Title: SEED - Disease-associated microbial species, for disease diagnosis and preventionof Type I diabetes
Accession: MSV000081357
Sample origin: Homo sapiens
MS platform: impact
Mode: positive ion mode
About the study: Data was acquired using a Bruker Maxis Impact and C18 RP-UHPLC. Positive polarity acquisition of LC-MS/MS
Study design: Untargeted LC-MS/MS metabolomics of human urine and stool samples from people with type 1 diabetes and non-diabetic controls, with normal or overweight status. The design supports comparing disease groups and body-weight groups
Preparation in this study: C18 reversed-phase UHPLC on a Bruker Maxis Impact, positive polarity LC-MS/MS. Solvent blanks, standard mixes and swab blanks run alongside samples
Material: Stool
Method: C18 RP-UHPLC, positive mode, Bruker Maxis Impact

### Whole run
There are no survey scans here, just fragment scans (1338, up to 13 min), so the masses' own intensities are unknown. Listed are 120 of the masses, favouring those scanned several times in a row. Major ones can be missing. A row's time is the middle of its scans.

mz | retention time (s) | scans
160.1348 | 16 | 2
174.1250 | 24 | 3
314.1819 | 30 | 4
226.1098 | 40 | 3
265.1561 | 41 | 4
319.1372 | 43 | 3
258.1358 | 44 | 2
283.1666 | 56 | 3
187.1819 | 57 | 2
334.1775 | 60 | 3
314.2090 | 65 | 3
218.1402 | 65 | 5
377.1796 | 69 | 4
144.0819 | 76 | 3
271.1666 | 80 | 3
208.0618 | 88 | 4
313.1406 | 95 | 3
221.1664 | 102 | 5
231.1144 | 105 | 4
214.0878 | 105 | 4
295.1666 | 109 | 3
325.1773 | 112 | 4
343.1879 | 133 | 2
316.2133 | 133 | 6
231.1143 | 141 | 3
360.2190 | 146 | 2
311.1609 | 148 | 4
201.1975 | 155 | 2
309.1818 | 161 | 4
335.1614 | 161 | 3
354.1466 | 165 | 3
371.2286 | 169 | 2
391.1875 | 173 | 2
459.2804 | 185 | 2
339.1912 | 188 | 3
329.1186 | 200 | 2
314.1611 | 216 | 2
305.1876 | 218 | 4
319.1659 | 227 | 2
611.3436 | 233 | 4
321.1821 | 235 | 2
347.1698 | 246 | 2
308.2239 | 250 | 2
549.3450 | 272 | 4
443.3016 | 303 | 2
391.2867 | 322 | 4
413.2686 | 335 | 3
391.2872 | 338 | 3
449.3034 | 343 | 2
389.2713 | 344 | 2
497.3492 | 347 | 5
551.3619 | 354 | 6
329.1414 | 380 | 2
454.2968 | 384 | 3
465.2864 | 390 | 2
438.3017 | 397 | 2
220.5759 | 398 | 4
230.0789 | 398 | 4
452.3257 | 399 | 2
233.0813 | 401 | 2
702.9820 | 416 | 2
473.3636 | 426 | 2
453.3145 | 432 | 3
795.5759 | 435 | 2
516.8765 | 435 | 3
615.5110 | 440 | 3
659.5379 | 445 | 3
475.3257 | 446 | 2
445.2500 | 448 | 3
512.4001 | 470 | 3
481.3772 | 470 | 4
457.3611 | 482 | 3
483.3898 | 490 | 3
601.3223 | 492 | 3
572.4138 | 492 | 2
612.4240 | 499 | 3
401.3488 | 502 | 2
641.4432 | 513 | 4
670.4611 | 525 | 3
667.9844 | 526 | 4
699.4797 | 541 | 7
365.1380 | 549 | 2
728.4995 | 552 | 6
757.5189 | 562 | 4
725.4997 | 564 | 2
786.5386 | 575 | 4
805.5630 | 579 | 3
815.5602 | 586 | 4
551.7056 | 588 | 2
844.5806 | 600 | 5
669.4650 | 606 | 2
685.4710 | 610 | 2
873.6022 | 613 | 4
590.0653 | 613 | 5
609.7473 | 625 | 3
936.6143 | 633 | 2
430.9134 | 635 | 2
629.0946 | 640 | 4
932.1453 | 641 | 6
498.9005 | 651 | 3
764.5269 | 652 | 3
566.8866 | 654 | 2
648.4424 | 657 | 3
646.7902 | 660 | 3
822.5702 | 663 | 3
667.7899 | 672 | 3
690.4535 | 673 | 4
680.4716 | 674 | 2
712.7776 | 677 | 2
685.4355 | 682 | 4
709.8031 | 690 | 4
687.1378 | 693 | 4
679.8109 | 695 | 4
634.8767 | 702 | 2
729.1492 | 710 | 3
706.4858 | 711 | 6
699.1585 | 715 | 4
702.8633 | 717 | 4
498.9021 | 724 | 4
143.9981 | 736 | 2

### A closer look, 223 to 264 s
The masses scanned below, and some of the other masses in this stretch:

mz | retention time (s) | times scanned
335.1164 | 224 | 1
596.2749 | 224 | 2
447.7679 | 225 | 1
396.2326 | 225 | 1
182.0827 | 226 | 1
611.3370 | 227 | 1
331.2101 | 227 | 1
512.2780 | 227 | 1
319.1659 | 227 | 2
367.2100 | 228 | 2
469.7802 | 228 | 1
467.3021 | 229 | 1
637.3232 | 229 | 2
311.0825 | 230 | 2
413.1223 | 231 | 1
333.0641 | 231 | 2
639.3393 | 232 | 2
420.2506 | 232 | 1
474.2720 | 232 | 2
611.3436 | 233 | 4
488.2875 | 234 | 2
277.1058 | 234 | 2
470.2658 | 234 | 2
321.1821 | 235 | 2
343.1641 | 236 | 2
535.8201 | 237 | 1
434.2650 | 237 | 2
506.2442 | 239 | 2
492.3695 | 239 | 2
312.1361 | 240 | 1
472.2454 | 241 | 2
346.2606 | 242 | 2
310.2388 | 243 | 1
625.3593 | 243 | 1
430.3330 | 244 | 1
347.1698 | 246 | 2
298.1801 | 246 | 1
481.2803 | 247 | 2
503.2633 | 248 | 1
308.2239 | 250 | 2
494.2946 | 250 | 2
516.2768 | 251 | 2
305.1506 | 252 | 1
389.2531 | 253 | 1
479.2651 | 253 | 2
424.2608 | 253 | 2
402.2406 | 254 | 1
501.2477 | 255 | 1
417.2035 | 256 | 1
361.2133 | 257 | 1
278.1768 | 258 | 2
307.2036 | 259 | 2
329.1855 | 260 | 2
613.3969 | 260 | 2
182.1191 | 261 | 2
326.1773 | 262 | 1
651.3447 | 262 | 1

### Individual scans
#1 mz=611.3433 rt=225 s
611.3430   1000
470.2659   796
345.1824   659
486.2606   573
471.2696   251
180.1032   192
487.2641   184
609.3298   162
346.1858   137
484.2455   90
Formula: undetermined. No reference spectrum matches.

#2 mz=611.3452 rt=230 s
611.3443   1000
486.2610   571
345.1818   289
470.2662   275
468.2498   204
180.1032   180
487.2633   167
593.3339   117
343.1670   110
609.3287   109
Best ion formula, uncertain: C33H47N4O7+. Estimated probability 0.64.
Peak formulas, by exact mass: 611.3443 = C33H47N4O7+ precursor; 593.3339 = C33H45N4O6+ (H2O lost); 486.2610 = C26H36N3O6+; 470.2662 = C26H36N3O5+; 468.2498 = C26H34N3O5+; 343.1670 = C19H23N2O4+; 180.1032 = C10H14NO2+

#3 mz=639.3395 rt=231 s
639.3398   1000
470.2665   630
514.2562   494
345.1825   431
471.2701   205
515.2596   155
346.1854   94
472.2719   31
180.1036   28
Best ion formula, uncertain: C34H47N4O8+. Estimated probability 0.66.
Peak formulas, by exact mass: 639.3398 = C34H47N4O8+ precursor; 514.2562 = C27H36N3O7+; 470.2665 = C26H36N3O5+; 345.1825 = C19H25N2O4+; 180.1036 = C10H14NO2+

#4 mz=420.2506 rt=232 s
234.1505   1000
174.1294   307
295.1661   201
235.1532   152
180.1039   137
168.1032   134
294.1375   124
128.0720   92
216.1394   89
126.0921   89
Best ion formula, uncertain: C22H34N3O5+. Estimated probability 0.76.
Peak formulas, by exact mass: 295.1661 = C15H23N2O4+; 294.1375 = C15H20NO5+; 234.1505 = C14H20NO2+; 216.1394 = C14H18NO+; 180.1039 = C10H14NO2+; 174.1294 = C12H16N+; 168.1032 = C9H14NO2+; 128.0720 = C6H10NO2+; 126.0921 = C7H12NO+

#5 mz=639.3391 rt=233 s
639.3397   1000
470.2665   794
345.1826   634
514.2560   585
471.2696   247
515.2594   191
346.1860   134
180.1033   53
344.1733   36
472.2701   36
Best ion formula, uncertain: C34H47N4O8+. Estimated probability 0.66.
Peak formulas, by exact mass: 639.3397 = C34H47N4O8+ precursor; 514.2560 = C27H36N3O7+; 470.2665 = C26H36N3O5+; 345.1826 = C19H25N2O4+; 344.1733 = C16H26NO7+; 180.1033 = C10H14NO2+

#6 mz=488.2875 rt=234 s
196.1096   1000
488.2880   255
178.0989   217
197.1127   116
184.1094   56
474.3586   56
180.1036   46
Best ion formula, uncertain: C24H42NO9+. May be an in-source fragment. Estimated probability 0.53.
Peak formulas, by exact mass: 488.2880 = C24H42NO9+ precursor; 196.1096 = C11H16O3+•; 178.0989 = C11H14O2+•

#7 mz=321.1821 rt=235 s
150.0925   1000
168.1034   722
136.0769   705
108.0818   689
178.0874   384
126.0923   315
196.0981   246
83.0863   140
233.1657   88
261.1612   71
C17H25N2O4+; most likely C17H24N2O4 as [M+H]+. No structure assigned. Estimated probability 0.90.
Peak formulas, by exact mass: 261.1612 = C15H21N2O2+ (C2H4O2 lost); 233.1657 = C14H21N2O+ (C3H4O3 lost); 196.0981 = C10H14NO3+; 178.0874 = C10H12NO2+; 168.1034 = C9H14NO2+; 150.0925 = C9H12NO+; 136.0769 = C8H10NO+; 126.0923 = C7H12NO+; 108.0818 = C7H10N+; 83.0863 = C6H11+

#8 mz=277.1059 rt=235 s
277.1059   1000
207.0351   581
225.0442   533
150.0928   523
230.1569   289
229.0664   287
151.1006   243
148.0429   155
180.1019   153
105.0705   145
Reads as metal adduct ion. Estimated probability 0.55.

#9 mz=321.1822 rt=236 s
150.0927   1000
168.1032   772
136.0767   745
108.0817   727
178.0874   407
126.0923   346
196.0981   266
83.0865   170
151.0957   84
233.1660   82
C17H25N2O4+; most likely C17H24N2O4 as [M+H]+. No structure assigned. Estimated probability 0.91.
Peak formulas, by exact mass: 233.1660 = C14H21N2O+ (C3H4O3 lost); 196.0981 = C10H14NO3+; 178.0874 = C10H12NO2+; 168.1032 = C9H14NO2+; 150.0927 = C9H12NO+; 136.0767 = C8H10NO+; 126.0923 = C7H12NO+; 108.0817 = C7H10N+; 83.0865 = C6H11+

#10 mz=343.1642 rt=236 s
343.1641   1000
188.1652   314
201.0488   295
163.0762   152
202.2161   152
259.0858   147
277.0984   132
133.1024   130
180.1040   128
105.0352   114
Elutes with scan 7, and together they fit one molecule, C17H24N2O4, as [M+H]+ there and [M+Na]+ here. So this ion is probably C17H24N2NaO4+.
Peak formulas, by exact mass: 343.1641 = C17H24N2NaO4+ precursor; 180.1040 = C10H14NO2+; 163.0762 = C10H11O2+; 133.1024 = C10H13+; 105.0352 = C7H5O+

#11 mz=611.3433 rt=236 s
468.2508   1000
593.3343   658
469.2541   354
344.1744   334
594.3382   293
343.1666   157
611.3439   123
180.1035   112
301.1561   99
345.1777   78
C33H47N4O7+; most likely C33H46N4O7 as [M+H]+. No structure assigned. Estimated probability 0.99. Likely class: Tetrapyrroles and derivatives.
Peak formulas, by exact mass: 611.3439 = C33H47N4O7+ precursor; 593.3343 = C33H45N4O6+ (H2O lost); 468.2508 = C26H34N3O5+; 344.1744 = C16H26NO7+; 301.1561 = C17H21N2O3+; 180.1035 = C10H14NO2+
Ranked candidates for C33H46N4O7 [M+H]+: CCC1C(C=C2NC(Cc3[nH]c(CC4NC(=O)C(C(C)O)=C4C)c(C)c3CCC(=O)O)=C(CCC(=O)O)C2C)NC(=O)C1C (6%); CC=C1C(O)NC(Cc2[nH]c(C=c3[nH]c(=C(O)C4NC(=O)C(C)C4CC)c(C)c3CCC(=O)O)c(CCC(=O)O)c2C)C1C (6%); other (88%)

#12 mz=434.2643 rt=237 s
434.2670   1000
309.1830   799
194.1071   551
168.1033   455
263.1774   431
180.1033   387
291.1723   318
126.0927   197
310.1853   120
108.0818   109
Composition C23H36N3O5+; not identified further. Estimated probability 0.94.
Peak formulas, by exact mass: 434.2670 = C23H36N3O5+ precursor; 309.1830 = C16H25N2O4+; 291.1723 = C16H23N2O3+; 263.1774 = C15H23N2O2+; 194.1071 = C10H14N2O2+•; 180.1033 = C10H14NO2+; 168.1033 = C9H14NO2+; 126.0927 = C7H12NO+; 108.0818 = C7H10N+

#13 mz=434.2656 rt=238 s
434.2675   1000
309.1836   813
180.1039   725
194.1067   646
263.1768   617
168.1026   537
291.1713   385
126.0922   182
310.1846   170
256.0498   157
Composition C23H36N3O5+; not identified further. Estimated probability 0.94.
Peak formulas, by exact mass: 434.2675 = C23H36N3O5+ precursor; 309.1836 = C16H25N2O4+; 291.1713 = C16H23N2O3+; 263.1768 = C15H23N2O2+; 194.1067 = C10H14N2O2+•; 180.1039 = C10H14NO2+; 168.1026 = C9H14NO2+; 126.0922 = C7H12NO+

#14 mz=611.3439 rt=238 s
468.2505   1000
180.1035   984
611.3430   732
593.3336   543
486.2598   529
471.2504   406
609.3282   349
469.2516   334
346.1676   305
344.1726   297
Precursor loses H2O to 593.3336. Formula: undetermined. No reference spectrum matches.

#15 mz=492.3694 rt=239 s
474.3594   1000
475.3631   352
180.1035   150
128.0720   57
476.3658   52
C29H50NO5+; most likely C29H49NO5 as [M+H]+. No structure assigned. Estimated probability 0.90. Likely class: Steroids and steroid derivatives.
Peak formulas, by exact mass: 474.3594 = C29H48NO4+ (H2O lost); 180.1035 = C10H14NO2+; 128.0720 = C6H10NO2+

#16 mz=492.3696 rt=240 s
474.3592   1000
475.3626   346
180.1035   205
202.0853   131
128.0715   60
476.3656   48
C29H50NO5+; most likely C29H49NO5 as [M+H]+. No structure assigned. Estimated probability 0.87. Likely class: Steroids and steroid derivatives.
Peak formulas, by exact mass: 474.3592 = C29H48NO4+ (H2O lost); 180.1035 = C10H14NO2+; 128.0715 = C6H10NO2+

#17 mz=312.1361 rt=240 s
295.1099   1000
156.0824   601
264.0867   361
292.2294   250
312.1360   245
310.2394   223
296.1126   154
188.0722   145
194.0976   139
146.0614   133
Composition C17H18N3O3+; not identified further. Estimated probability 0.99.
Peak formulas, by exact mass: 312.1360 = C17H18N3O3+ precursor; 295.1099 = C17H15N2O3+ (NH3 lost); 194.0976 = C14H12N+; 188.0722 = C11H10NO2+; 156.0824 = C11H10N+; 146.0614 = C9H8NO+

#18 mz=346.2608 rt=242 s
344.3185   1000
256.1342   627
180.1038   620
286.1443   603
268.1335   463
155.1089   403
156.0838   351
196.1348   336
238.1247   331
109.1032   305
Composition C18H36NO5+; not identified further. A better scan would help confirm this. Much of the strong signal is not assigned to this ion.

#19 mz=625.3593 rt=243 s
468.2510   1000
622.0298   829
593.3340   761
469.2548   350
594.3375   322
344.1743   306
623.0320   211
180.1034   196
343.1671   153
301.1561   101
C34H49N4O7+; most likely C34H48N4O7 as [M+H]+. No structure assigned. Estimated probability 0.94. Likely class: Tetrapyrroles and derivatives.
Peak formulas, by exact mass: 593.3340 = C33H45N4O6+ (CH4O lost); 468.2510 = C26H34N3O5+; 344.1743 = C16H26NO7+; 343.1671 = C19H23N2O4+; 301.1561 = C17H21N2O3+; 180.1034 = C10H14NO2+

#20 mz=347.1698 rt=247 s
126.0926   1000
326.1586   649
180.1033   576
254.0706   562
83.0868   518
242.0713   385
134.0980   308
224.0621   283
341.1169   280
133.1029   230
Low-mass fragments fit 134.0980 C9H12N+, 133.1029 C10H13+, 83.0868 C6H11+. Formula: undetermined. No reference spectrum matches.

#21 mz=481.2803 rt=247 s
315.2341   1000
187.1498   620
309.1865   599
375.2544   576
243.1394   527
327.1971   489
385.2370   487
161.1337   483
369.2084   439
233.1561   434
Best ion formula, uncertain: C26H41O8+. Estimated probability 0.76.
Peak formulas, by exact mass: 375.2544 = C23H35O4+; 369.2084 = C23H29O4+; 315.2341 = C21H31O2+; 243.1394 = C16H19O2+; 233.1561 = C15H21O2+; 187.1498 = C14H19+; 161.1337 = C12H17+

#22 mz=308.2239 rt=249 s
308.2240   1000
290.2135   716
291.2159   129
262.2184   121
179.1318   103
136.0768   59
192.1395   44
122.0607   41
C18H30NO3+; most likely C18H29NO3 as [M+H]+. No structure assigned. Estimated probability 1.00. Likely class: Pyridines and derivatives.
Peak formulas, by exact mass: 308.2240 = C18H30NO3+ precursor; 290.2135 = C18H28NO2+ (H2O lost); 262.2184 = C17H28NO+ (CH2O2 lost); 192.1395 = C12H18NO+; 179.1318 = C11H17NO+•; 136.0768 = C8H10NO+; 122.0607 = C7H8NO+

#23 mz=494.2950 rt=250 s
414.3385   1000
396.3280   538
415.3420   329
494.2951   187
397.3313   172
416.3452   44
C27H44NO5S+; most likely C27H43NO5S as [M+H]+. No structure assigned. Estimated probability 0.81.
Peak formulas, by exact mass: 494.2951 = C27H44NO5S+ precursor; 414.3385 = C27H44NO2+ (SO3 lost); 396.3280 = C27H42NO+ (H2O4S lost)

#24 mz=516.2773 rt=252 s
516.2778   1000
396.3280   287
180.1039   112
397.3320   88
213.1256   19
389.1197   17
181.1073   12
Appears at about the same time as scan 23, and together they fit one molecule, C27H43NO5S, as [M+H]+ there and [M+Na]+ here. That would make the ion C27H43NNaO5S+.
Peak formulas, by exact mass: 516.2778 = C27H43NNaO5S+ precursor; 396.3280 = C25H43NNaO+; 213.1256 = C13H18NaO+; 180.1039 = C10H14NO2+

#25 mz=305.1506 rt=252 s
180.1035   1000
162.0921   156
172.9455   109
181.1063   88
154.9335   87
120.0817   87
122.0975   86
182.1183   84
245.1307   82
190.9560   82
Low-mass fragments fit 122.0975 C8H12N+, 120.0817 C8H10N+. Formula: undetermined. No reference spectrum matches.

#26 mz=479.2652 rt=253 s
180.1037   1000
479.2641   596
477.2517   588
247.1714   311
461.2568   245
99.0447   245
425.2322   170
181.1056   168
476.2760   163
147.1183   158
Best ion formula, uncertain: C26H39O8+. A better scan would help confirm this.

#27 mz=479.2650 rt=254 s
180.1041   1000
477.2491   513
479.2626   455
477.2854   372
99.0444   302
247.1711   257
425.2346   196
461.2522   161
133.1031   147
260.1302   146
Best ion formula, uncertain: C26H39O8+. A better scan would help confirm this.

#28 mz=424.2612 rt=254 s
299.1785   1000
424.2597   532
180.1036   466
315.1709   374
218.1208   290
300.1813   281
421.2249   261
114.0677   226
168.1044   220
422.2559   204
Low-mass fragments fit 168.1044 C9H14NO2+. Formula: undetermined. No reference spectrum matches.

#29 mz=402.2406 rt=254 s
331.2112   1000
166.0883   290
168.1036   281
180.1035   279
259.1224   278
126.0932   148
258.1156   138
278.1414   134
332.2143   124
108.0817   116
Low-mass fragments fit 126.0932 C7H12NO+, 108.0817 C7H10N+. Formula: undetermined. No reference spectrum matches.

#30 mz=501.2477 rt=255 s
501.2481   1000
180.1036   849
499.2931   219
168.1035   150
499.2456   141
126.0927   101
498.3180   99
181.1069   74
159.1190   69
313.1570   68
Low-mass fragments fit 159.1190 C12H15+. Formula: undetermined. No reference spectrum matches.

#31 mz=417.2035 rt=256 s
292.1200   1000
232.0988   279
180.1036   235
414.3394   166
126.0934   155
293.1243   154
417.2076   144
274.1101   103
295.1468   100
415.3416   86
Low-mass fragments fit 126.0934 C7H12NO+. Formula: undetermined. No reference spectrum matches.

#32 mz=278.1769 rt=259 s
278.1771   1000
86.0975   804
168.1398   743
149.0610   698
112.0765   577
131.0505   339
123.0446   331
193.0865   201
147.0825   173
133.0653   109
[M+H]+ of C16H23NO3, probably O=C(CCCCc1ccc(O)c(O)c1)N1CCCCC1. Estimated probability 0.75. Likely class: Piperidines.
Peak formulas, by exact mass: 278.1771 = C16H24NO3+ precursor; 193.0865 = C11H13O3+ (piece *C(=O)CCCCc1ccc(O)c(O)c1); 168.1398 = C10H18NO+ (piece *CCCCC(=O)N1CCCCC1); 149.0610 = C9H9O2+; 147.0825 = C10H11O+; 133.0653 = C9H9O+; 131.0505 = C9H7O+; 123.0446 = C7H7O2+ (piece *Cc1ccc(O)c(O)c1); 112.0765 = C6H10NO+ (piece *C(=O)N1CCCCC1); 86.0975 = C5H12N+ (piece *N1CCCCC1)
Ranked candidates for C16H23NO3 [M+H]+: O=C(CCCCc1ccc(O)c(O)c1)N1CCCCC1 (75%); other (25%)

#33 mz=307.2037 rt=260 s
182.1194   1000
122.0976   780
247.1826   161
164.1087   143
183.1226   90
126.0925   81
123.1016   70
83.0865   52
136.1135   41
Best ion formula, uncertain: C17H27N2O3+. Estimated probability 0.51.
Peak formulas, by exact mass: 247.1826 = C15H23N2O+ (C2H4O2 lost); 182.1194 = C10H16NO2+; 164.1087 = C10H14NO+; 136.1135 = C9H14N+; 126.0925 = C7H12NO+; 122.0976 = C8H12N+; 83.0865 = C6H11+

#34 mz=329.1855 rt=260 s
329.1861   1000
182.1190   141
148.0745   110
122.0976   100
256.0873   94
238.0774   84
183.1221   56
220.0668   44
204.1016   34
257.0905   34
Best ion formula, uncertain: C17H26N2NaO3+. Estimated probability 0.70.
Peak formulas, by exact mass: 329.1861 = C17H26N2NaO3+ precursor; 204.1016 = C10H15NNaO2+; 182.1190 = C10H16NO2+; 148.0745 = C7H11NNaO+; 122.0976 = C8H12N+

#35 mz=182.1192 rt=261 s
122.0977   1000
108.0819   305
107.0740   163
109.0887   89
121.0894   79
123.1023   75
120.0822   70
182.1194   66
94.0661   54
Composition C10H16NO2+; not identified further. Estimated probability 0.97.
Peak formulas, by exact mass: 182.1194 = C10H16NO2+ precursor; 122.0977 = C8H12N+ (C2H4O2 lost); 120.0822 = C8H10N+ (C2H6O2 lost); 108.0819 = C7H10N+ (C3H6O2 lost); 107.0740 = C7H9N+•; 94.0661 = C6H8N+ (C4H8O2 lost)

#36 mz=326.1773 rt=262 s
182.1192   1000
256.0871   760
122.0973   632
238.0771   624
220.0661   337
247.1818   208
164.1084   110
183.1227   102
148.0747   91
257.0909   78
Best ion formula, uncertain: C20H24NO3+. Much of the strong signal is not assigned to this ion.

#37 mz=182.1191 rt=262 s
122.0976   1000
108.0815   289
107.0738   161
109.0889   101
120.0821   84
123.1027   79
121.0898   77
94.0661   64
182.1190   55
Composition C10H16NO2+; not identified further. Estimated probability 0.97.
Peak formulas, by exact mass: 182.1190 = C10H16NO2+ precursor; 122.0976 = C8H12N+ (C2H4O2 lost); 120.0821 = C8H10N+ (C2H6O2 lost); 108.0815 = C7H10N+ (C3H6O2 lost); 107.0738 = C7H9N+•; 94.0661 = C6H8N+ (C4H8O2 lost)

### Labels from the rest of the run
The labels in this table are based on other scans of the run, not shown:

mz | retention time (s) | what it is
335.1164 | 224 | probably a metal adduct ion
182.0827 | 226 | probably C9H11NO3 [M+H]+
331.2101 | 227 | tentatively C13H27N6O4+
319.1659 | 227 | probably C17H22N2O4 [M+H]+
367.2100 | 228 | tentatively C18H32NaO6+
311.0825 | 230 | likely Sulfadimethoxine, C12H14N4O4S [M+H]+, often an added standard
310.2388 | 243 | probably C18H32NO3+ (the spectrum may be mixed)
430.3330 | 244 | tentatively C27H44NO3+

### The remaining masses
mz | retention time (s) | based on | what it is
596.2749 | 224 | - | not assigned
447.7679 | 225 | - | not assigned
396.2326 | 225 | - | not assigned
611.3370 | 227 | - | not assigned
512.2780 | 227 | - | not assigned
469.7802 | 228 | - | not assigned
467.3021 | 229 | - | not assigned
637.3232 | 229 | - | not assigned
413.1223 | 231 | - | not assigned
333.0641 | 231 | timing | probably [M+Na]+ of the molecule that gives 311.0825 (likely Sulfadimethoxine), often an added standard
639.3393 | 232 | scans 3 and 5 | tentatively C34H47N4O8+
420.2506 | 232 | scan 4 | tentatively C22H34N3O5+
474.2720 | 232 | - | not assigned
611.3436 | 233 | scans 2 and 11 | probably C33H46N4O7 [M+H]+
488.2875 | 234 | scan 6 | tentatively C24H42NO9+
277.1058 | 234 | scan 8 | probably a metal adduct ion
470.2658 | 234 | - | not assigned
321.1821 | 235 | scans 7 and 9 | probably C17H24N2O4 [M+H]+
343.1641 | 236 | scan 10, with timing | probably [M+Na]+ of the molecule that gives 321.1821 (C17H24N2O4)
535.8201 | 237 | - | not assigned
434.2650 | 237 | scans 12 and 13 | C23H36N3O5+
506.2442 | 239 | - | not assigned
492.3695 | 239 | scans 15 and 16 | probably C29H49NO5 [M+H]+
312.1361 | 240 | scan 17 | C17H18N3O3+
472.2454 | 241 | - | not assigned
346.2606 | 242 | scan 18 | probably C18H36NO5+ (the spectrum may be mixed)
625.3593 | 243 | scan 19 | probably C34H48N4O7 [M+H]+
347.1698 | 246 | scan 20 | not assigned
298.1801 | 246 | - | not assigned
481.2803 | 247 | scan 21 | tentatively C26H41O8+
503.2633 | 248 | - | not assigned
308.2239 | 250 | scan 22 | probably C18H29NO3 [M+H]+
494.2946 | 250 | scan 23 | probably C27H43NO5S [M+H]+
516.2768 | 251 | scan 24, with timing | probably [M+Na]+ of the molecule that gives 494.2946 (C27H43NO5S)
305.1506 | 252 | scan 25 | not assigned
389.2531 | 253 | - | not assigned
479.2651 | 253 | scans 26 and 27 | tentatively C26H39O8+
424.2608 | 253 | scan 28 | not assigned
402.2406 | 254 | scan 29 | not assigned
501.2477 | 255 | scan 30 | not assigned
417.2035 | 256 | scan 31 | not assigned
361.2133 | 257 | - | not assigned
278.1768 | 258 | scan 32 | likely O=C(CCCCc1ccc(O)c(O)c1)N1CCCCC1, C16H23NO3 [M+H]+
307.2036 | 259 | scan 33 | tentatively C17H27N2O3+
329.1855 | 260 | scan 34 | tentatively C17H26N2NaO3+
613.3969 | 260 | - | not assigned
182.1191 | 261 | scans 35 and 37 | C10H16NO2+
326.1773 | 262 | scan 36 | tentatively C20H24NO3+ (the spectrum may be mixed)
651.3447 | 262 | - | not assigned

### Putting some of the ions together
- At 230 s, 2 masses probably come from one molecule, likely Sulfadimethoxine (C12H14N4O4S), often an added standard: 311.0825 [M+H]+ and 333.0641 [M+Na]+.
- At 235 s, 2 masses probably come from one molecule, C17H24N2O4: 321.1821 [M+H]+ and 343.1641 [M+Na]+.
- At 250 s, 2 masses probably come from one molecule, C27H43NO5S: 494.2946 [M+H]+ and 516.2768 [M+Na]+.